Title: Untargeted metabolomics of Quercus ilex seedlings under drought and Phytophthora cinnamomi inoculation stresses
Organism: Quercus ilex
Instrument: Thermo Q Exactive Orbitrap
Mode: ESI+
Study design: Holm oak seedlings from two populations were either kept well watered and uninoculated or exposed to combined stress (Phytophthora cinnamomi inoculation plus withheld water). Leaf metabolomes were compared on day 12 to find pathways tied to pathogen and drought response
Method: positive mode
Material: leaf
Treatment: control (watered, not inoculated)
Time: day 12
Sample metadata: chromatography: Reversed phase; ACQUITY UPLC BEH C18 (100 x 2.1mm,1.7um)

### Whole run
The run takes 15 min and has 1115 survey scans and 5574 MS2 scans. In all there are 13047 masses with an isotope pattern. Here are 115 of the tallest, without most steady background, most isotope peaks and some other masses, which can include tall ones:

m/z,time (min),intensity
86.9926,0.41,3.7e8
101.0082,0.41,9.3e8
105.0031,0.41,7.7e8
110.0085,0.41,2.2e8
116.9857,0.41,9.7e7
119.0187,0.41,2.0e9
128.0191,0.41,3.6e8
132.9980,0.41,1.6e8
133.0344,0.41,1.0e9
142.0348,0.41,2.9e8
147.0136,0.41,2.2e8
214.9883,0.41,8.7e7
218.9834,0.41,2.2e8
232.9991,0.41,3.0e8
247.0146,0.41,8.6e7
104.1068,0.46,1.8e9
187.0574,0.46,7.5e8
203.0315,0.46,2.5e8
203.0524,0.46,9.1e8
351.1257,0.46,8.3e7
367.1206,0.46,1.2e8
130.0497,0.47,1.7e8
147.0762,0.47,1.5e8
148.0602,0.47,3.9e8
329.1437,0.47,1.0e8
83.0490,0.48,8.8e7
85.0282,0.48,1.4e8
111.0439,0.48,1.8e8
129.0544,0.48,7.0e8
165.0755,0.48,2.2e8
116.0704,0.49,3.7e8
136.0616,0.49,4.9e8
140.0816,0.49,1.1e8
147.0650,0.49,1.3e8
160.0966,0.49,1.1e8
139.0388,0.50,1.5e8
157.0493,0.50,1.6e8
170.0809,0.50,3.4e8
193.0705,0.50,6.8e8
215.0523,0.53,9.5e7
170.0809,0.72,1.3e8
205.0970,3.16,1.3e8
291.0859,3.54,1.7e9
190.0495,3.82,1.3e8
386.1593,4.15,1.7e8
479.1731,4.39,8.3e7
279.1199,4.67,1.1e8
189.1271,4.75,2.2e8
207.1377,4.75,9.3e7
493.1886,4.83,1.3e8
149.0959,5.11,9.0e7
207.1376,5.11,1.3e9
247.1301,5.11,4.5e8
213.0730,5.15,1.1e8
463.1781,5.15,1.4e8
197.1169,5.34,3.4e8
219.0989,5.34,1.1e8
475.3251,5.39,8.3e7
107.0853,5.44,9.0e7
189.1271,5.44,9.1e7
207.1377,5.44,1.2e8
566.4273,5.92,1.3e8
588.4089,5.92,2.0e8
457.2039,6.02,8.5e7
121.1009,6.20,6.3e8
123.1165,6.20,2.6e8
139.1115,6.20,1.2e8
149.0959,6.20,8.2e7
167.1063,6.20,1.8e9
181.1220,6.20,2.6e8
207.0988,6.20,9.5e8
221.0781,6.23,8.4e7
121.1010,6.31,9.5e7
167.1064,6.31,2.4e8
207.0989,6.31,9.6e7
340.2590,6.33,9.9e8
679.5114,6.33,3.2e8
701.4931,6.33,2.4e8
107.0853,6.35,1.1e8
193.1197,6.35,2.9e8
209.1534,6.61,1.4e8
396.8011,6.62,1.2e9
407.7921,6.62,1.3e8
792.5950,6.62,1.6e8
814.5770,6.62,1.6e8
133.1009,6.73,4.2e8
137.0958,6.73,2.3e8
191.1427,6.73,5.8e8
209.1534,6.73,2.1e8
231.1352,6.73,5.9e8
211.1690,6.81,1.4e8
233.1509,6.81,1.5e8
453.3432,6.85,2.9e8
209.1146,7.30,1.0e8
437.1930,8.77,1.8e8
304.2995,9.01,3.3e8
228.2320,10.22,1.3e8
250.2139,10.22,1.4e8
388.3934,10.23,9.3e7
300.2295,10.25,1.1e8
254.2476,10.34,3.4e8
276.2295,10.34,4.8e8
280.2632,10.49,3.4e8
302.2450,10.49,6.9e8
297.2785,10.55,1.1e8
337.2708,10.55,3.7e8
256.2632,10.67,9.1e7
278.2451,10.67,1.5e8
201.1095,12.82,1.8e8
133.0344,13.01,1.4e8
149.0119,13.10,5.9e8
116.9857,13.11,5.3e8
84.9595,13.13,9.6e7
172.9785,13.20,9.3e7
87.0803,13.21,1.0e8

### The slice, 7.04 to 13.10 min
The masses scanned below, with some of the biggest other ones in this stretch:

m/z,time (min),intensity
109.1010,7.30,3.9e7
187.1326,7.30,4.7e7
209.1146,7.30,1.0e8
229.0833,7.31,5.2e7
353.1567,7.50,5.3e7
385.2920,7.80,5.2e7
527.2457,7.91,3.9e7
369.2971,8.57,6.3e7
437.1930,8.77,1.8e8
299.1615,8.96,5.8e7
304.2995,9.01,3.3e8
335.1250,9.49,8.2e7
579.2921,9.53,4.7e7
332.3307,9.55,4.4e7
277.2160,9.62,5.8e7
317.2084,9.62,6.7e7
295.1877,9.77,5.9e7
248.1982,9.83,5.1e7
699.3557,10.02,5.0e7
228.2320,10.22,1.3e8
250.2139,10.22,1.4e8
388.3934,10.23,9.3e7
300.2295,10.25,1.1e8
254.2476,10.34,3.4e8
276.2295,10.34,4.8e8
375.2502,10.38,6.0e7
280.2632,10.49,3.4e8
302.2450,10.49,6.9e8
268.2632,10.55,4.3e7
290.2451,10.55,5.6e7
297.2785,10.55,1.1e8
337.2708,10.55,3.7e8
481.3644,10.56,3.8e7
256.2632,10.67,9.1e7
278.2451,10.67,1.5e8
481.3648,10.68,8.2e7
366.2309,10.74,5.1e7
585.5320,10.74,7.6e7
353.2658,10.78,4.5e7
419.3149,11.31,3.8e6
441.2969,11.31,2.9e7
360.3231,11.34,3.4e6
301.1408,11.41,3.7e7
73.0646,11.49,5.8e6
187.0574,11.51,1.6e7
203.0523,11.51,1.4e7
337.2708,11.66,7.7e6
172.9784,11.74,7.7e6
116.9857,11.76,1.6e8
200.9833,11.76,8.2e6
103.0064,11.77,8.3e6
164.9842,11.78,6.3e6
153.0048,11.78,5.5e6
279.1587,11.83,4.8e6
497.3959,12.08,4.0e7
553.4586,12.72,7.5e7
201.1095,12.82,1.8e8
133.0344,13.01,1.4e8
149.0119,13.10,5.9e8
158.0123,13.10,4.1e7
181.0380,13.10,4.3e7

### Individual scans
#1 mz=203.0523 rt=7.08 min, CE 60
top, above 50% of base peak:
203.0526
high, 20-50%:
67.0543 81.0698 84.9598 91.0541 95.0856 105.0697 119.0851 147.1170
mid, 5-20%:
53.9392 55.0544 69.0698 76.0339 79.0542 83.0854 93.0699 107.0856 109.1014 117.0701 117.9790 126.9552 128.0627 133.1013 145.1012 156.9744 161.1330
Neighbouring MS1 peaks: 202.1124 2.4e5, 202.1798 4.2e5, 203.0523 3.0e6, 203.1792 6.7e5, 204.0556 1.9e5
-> Reads as inorganic or metal-containing ion. This scan alone may not settle the call. (p = 0.78)

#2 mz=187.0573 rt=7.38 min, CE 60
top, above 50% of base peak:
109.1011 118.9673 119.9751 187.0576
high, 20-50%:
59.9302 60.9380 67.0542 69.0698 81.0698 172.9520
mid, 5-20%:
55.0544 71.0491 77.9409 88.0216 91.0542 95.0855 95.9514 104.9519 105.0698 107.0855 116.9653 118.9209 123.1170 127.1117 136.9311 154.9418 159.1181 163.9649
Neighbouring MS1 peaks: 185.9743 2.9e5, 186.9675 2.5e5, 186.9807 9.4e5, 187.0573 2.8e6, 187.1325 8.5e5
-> Reads as inorganic or metal-containing ion. (p = 0.80)

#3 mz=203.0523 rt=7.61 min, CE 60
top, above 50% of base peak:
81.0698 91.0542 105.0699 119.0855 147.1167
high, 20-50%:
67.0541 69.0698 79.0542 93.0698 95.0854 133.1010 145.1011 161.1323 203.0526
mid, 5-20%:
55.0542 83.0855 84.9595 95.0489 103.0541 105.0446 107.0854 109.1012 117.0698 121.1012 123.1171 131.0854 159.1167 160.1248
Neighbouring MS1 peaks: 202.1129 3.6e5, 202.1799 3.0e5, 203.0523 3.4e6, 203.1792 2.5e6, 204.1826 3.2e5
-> Tentative composition C6H12NaO6+. Possibly formed in the source. Some main peaks are unassigned, so the spectrum may be mixed.

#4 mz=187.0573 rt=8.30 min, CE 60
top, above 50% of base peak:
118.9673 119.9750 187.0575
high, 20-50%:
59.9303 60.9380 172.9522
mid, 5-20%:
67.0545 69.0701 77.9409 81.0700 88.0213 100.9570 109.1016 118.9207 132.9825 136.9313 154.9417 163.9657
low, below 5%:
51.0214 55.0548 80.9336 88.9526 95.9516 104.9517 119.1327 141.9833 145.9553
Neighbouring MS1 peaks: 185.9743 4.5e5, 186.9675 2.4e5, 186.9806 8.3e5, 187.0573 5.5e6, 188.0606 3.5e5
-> Reads as inorganic or metal-containing ion. (p = 0.80)

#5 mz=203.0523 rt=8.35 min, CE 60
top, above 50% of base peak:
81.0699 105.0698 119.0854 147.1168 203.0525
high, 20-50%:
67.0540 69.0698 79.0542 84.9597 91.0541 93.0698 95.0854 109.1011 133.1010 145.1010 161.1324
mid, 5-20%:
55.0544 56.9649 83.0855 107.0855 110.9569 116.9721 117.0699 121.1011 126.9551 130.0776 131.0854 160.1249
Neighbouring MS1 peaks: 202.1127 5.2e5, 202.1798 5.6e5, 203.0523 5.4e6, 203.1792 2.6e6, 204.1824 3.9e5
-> Reads as inorganic or metal-containing ion. This scan alone may not settle the call. (p = 0.78)

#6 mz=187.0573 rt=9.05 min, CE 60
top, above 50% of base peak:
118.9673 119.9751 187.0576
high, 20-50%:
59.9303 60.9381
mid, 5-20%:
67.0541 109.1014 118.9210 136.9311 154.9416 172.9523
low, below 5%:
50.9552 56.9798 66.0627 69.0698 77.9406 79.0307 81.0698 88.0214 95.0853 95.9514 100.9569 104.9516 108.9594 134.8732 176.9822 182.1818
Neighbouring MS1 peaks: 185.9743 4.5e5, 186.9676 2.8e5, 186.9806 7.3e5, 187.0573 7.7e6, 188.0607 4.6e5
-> Reads as inorganic or metal-containing ion. (p = 0.80)

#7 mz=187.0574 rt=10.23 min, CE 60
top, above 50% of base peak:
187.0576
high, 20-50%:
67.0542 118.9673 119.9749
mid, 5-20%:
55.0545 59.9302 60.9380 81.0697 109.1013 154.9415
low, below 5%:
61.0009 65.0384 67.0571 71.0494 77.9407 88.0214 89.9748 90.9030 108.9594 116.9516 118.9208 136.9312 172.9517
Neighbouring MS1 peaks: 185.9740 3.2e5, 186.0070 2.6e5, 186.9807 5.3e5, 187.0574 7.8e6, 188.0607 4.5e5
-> Reads as inorganic or metal-containing ion. (p = 0.80)

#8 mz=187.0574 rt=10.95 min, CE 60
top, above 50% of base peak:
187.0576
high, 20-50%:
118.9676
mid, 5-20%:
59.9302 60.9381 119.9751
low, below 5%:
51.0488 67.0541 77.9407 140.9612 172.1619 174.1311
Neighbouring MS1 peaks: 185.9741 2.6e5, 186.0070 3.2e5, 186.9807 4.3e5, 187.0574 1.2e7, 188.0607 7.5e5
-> Reads as inorganic or metal-containing ion. (p = 0.80)

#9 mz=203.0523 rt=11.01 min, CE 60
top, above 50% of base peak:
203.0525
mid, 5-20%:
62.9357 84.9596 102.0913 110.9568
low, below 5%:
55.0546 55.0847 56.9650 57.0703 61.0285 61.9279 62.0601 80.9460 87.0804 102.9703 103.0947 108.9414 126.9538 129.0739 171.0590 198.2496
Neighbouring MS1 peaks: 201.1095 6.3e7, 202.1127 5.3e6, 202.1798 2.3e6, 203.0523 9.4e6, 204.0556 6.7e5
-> Probably not a sample metabolite as such: calcium adduct ion, CaC6H15N2OS+. (p = 0.62)

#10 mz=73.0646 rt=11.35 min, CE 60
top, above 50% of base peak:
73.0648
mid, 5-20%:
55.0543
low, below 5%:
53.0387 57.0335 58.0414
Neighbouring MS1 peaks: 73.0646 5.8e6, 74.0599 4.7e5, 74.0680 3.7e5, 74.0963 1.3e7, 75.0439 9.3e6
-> C4H9O+; most likely C4H8O as [M+H]+. No structure assigned. (p = 0.95). Class: Organooxygen compounds.
Fragment ions: m/z 73.0648 C4H9O+ precursor; m/z 57.0335 C3H5O+ (loss of CH4); m/z 55.0543 C4H7+ (loss of H2O)
Ranked candidates for C4H8O [M+H]+: 29% Butanone, CCC(C)=O; 11% 2-methylpropanal, CC(C)C=O; 60% something else

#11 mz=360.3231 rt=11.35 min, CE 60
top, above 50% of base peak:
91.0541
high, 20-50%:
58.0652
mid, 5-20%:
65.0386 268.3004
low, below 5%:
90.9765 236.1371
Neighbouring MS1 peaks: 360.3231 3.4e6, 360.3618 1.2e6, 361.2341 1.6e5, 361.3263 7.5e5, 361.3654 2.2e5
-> A weak lead: FA 22:1 amide, C22H43NO, [M+Na]+. Another ion of the same compound would help confirm this. (p = 0.91).
Fragment ions: m/z 268.3004 C18H38N+ (loss of C4H5NaO); m/z 91.0541 C7H7+; m/z 65.0386 C5H5+; m/z 58.0652 C3H8N+

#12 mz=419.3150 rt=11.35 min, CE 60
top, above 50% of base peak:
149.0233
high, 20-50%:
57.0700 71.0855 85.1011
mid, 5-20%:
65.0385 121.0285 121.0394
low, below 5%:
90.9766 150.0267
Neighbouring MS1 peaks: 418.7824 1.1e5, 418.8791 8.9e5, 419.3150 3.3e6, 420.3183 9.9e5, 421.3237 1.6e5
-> Level 2: Diisononyl phthalate | C26H42O4 | [M+H]+ | CC(C)CCCCCCOC(=O)c1ccccc1C(=O)OCCCCCCC(C)C Stereochemistry is not determined.
Fragment ions: m/z 149.0233 C8H5O3+; m/z 121.0285 C7H5O2+; m/z 85.1011 C6H13+; m/z 71.0855 C5H11+; m/z 57.0700 C4H9+

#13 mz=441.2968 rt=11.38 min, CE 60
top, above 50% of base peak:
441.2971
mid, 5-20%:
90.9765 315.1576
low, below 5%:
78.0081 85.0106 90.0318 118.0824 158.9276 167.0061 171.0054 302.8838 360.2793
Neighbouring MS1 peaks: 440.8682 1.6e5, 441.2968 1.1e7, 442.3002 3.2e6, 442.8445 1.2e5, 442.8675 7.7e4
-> Appears at about the same time as scan 12, and together they fit one molecule, C26H42O4, as [M+H]+ there and [M+Na]+ here. So this ion is probably C26H42NaO4+.

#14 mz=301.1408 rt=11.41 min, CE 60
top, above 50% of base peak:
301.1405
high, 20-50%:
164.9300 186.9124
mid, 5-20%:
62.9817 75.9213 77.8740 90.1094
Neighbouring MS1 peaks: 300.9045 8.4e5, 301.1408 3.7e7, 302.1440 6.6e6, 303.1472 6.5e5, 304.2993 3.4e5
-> Composition C16H22NaO4+; not identified further. Another ion of the same compound would help confirm this.

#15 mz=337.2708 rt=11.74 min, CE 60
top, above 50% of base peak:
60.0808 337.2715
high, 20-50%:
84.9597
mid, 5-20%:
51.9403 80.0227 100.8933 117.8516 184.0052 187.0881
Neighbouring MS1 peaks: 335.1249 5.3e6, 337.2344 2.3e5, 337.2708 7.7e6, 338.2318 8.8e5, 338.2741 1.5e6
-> Low-mass fragments fit 60.0808 C3H10N+.

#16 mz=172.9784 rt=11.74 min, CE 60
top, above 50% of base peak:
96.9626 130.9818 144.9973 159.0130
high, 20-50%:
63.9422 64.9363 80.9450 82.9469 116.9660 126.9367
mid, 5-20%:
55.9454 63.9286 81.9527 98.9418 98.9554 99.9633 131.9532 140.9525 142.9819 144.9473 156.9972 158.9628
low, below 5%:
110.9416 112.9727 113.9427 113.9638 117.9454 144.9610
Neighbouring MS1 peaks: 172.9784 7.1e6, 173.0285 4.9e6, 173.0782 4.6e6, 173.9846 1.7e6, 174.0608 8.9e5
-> Reads as inorganic or metal-containing ion. (p = 0.80) The spectrum may be mixed.

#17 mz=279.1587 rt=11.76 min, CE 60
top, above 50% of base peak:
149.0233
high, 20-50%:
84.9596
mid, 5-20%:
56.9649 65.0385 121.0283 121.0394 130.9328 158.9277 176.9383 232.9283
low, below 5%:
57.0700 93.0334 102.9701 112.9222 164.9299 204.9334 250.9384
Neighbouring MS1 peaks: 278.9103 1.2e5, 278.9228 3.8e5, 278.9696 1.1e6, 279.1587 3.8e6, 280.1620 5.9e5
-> Tentatively Dibutyl phthalate, CCCCOC(=O)c1ccccc1C(=O)OCCCC or a related isomer (C16H22O4, [M+H]+). (p = 0.67).
Fragment ions: m/z 149.0233 C8H5O3+ (loss of C8H18O); m/z 121.0283 C7H5O2+ (loss of C9H18O2); m/z 65.0385 C5H5+

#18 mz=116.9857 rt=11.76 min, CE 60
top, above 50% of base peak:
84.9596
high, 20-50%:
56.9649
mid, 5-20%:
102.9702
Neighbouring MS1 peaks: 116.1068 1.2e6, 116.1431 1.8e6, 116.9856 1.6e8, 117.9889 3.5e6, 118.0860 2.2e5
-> Reads as inorganic or metal-containing ion. (p = 0.80)

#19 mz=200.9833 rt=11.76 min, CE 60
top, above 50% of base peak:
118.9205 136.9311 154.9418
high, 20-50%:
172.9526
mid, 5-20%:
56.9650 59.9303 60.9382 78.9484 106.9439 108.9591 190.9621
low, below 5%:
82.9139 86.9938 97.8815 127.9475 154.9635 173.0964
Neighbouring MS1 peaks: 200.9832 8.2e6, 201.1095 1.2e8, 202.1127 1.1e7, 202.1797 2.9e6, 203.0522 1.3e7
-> Reads as inorganic or metal-containing ion. (p = 0.80) The spectrum may be mixed.

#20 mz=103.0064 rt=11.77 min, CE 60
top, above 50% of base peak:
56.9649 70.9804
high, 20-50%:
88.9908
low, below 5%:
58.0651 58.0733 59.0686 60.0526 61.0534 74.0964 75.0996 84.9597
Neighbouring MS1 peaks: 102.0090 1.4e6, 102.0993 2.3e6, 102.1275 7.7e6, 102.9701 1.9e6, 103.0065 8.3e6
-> Probably not a sample metabolite as such: calcium adduct ion, CaC2H7O2+. (p = 0.87)

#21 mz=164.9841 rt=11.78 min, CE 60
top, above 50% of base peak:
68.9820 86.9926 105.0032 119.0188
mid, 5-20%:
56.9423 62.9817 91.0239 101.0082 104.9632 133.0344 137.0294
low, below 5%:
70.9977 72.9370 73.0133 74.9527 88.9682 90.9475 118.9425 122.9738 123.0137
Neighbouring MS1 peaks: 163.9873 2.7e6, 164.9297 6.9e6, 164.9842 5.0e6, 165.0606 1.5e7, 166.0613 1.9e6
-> Reads as inorganic or metal-containing ion. (p = 0.80) The spectrum may be mixed.

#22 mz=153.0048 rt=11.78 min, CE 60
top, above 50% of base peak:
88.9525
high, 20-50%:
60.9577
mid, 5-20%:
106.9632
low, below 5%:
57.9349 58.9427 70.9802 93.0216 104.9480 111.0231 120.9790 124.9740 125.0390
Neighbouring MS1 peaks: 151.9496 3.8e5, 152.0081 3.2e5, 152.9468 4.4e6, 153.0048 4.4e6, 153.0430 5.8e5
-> Reads as inorganic or metal-containing ion. (p = 0.80) The spectrum may be mixed.

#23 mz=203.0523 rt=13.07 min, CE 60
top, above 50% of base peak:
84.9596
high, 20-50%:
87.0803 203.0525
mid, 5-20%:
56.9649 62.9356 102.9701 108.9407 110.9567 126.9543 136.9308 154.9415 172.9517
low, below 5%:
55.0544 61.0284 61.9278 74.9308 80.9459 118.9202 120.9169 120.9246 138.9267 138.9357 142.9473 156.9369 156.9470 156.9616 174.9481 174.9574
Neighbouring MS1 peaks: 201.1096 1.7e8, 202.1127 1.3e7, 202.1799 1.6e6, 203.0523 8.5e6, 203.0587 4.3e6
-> Reads as inorganic or metal-containing ion. This scan alone may not settle the call. (p = 0.78)

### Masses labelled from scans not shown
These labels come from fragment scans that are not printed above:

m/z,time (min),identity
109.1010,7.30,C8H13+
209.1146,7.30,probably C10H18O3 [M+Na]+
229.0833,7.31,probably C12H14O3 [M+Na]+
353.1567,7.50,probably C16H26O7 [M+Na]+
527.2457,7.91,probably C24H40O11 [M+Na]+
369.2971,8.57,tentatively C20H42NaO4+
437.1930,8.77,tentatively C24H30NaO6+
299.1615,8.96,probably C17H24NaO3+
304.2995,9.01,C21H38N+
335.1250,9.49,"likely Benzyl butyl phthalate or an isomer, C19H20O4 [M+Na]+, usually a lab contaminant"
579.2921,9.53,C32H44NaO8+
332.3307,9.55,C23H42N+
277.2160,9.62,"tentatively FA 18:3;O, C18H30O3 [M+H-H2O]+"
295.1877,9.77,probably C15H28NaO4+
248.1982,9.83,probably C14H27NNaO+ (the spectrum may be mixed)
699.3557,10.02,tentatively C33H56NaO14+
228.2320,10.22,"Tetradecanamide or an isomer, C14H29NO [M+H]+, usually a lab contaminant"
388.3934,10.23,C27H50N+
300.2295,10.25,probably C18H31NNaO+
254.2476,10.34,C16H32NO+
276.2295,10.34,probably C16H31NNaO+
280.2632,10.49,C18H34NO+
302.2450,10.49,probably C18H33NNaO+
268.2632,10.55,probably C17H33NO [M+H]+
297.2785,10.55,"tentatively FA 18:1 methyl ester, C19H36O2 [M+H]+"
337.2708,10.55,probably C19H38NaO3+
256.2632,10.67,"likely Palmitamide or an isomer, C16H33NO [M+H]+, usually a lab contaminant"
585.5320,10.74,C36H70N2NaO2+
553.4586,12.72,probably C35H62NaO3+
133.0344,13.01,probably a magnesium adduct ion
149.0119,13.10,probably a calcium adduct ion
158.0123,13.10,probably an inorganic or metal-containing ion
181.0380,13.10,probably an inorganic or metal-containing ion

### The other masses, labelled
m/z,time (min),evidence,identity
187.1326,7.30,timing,probably [M+H]+ of the molecule that gives 209.1146 (C10H18O3)
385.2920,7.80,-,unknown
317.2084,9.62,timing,probably [M+Na]+ of the molecule that gives 277.2160 (tentatively FA 18:3;O)
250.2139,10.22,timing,"probably [M+Na]+ of the molecule that gives 228.2320 (Tetradecanamide or an isomer), usually a lab contaminant"
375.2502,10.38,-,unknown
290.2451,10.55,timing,probably [M+Na]+ of the molecule that gives 268.2632 (C17H33NO)
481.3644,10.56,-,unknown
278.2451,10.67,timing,"probably [M+Na]+ of the molecule that gives 256.2632 (likely Palmitamide or an isomer), usually a lab contaminant"
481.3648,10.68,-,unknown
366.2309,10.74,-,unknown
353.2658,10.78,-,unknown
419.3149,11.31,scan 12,"putatively Diisononyl phthalate or an isomer, C26H42O4 [M+H]+, usually a lab contaminant"
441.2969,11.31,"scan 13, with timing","probably [M+Na]+ of the molecule that gives 419.3149 (putatively Diisononyl phthalate or an isomer), usually a lab contaminant"
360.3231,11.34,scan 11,"tentatively FA 22:1 amide, C22H43NO [M+Na]+, usually a lab contaminant"
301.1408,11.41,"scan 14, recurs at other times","probably C16H22NaO4+ (perhaps background, or a peak's tail)"
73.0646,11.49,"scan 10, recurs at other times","probably C4H8O [M+H]+ (perhaps background, or a peak's tail)"
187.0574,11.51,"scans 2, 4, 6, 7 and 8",probably an inorganic or metal-containing ion
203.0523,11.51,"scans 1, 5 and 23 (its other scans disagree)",probably an inorganic or metal-containing ion
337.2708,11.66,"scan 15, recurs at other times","unknown (perhaps background, or a peak's tail)"
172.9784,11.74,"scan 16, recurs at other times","probably an inorganic or metal-containing ion (perhaps background, or a peak's tail)"
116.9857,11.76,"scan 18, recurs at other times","probably an inorganic or metal-containing ion (perhaps background, or a peak's tail)"
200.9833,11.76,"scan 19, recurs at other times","probably an inorganic or metal-containing ion (perhaps background, or a peak's tail)"
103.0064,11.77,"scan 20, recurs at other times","probably a calcium adduct ion (perhaps background, or a peak's tail)"
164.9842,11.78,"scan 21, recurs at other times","probably an inorganic or metal-containing ion (perhaps background, or a peak's tail)"
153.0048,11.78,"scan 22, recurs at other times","probably an inorganic or metal-containing ion (perhaps background, or a peak's tail)"
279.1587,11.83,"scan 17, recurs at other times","tentatively Dibutyl phthalate or an isomer, C16H22O4 [M+H]+, usually a lab contaminant (perhaps background, or a peak's tail)"
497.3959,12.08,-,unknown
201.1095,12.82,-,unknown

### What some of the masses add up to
- At 7.30 min, 2 masses probably come from one molecule, C10H18O3: 209.1146 [M+Na]+ and 187.1326 [M+H]+.
- At 9.62 min, 2 masses probably come from one molecule, tentatively FA 18:3;O (C18H30O3): 277.2160 [M+H-H2O]+ and 317.2084 [M+Na]+.
- At 10.22 min, 2 masses probably come from one molecule, Tetradecanamide or an isomer (C14H29NO), usually a lab contaminant: 228.2320 [M+H]+ and 250.2139 [M+Na]+.
- At 10.55 min, 2 masses probably come from one molecule, C17H33NO: 268.2632 [M+H]+ and 290.2451 [M+Na]+.
- At 10.67 min, 2 masses probably come from one molecule, likely Palmitamide or an isomer (C16H33NO), usually a lab contaminant: 256.2632 [M+H]+ and 278.2451 [M+Na]+.
- At 11.31 min, 2 masses probably come from one molecule, putatively Diisononyl phthalate or an isomer (C26H42O4), usually a lab contaminant: 419.3149 [M+H]+ and 441.2969 [M+Na]+.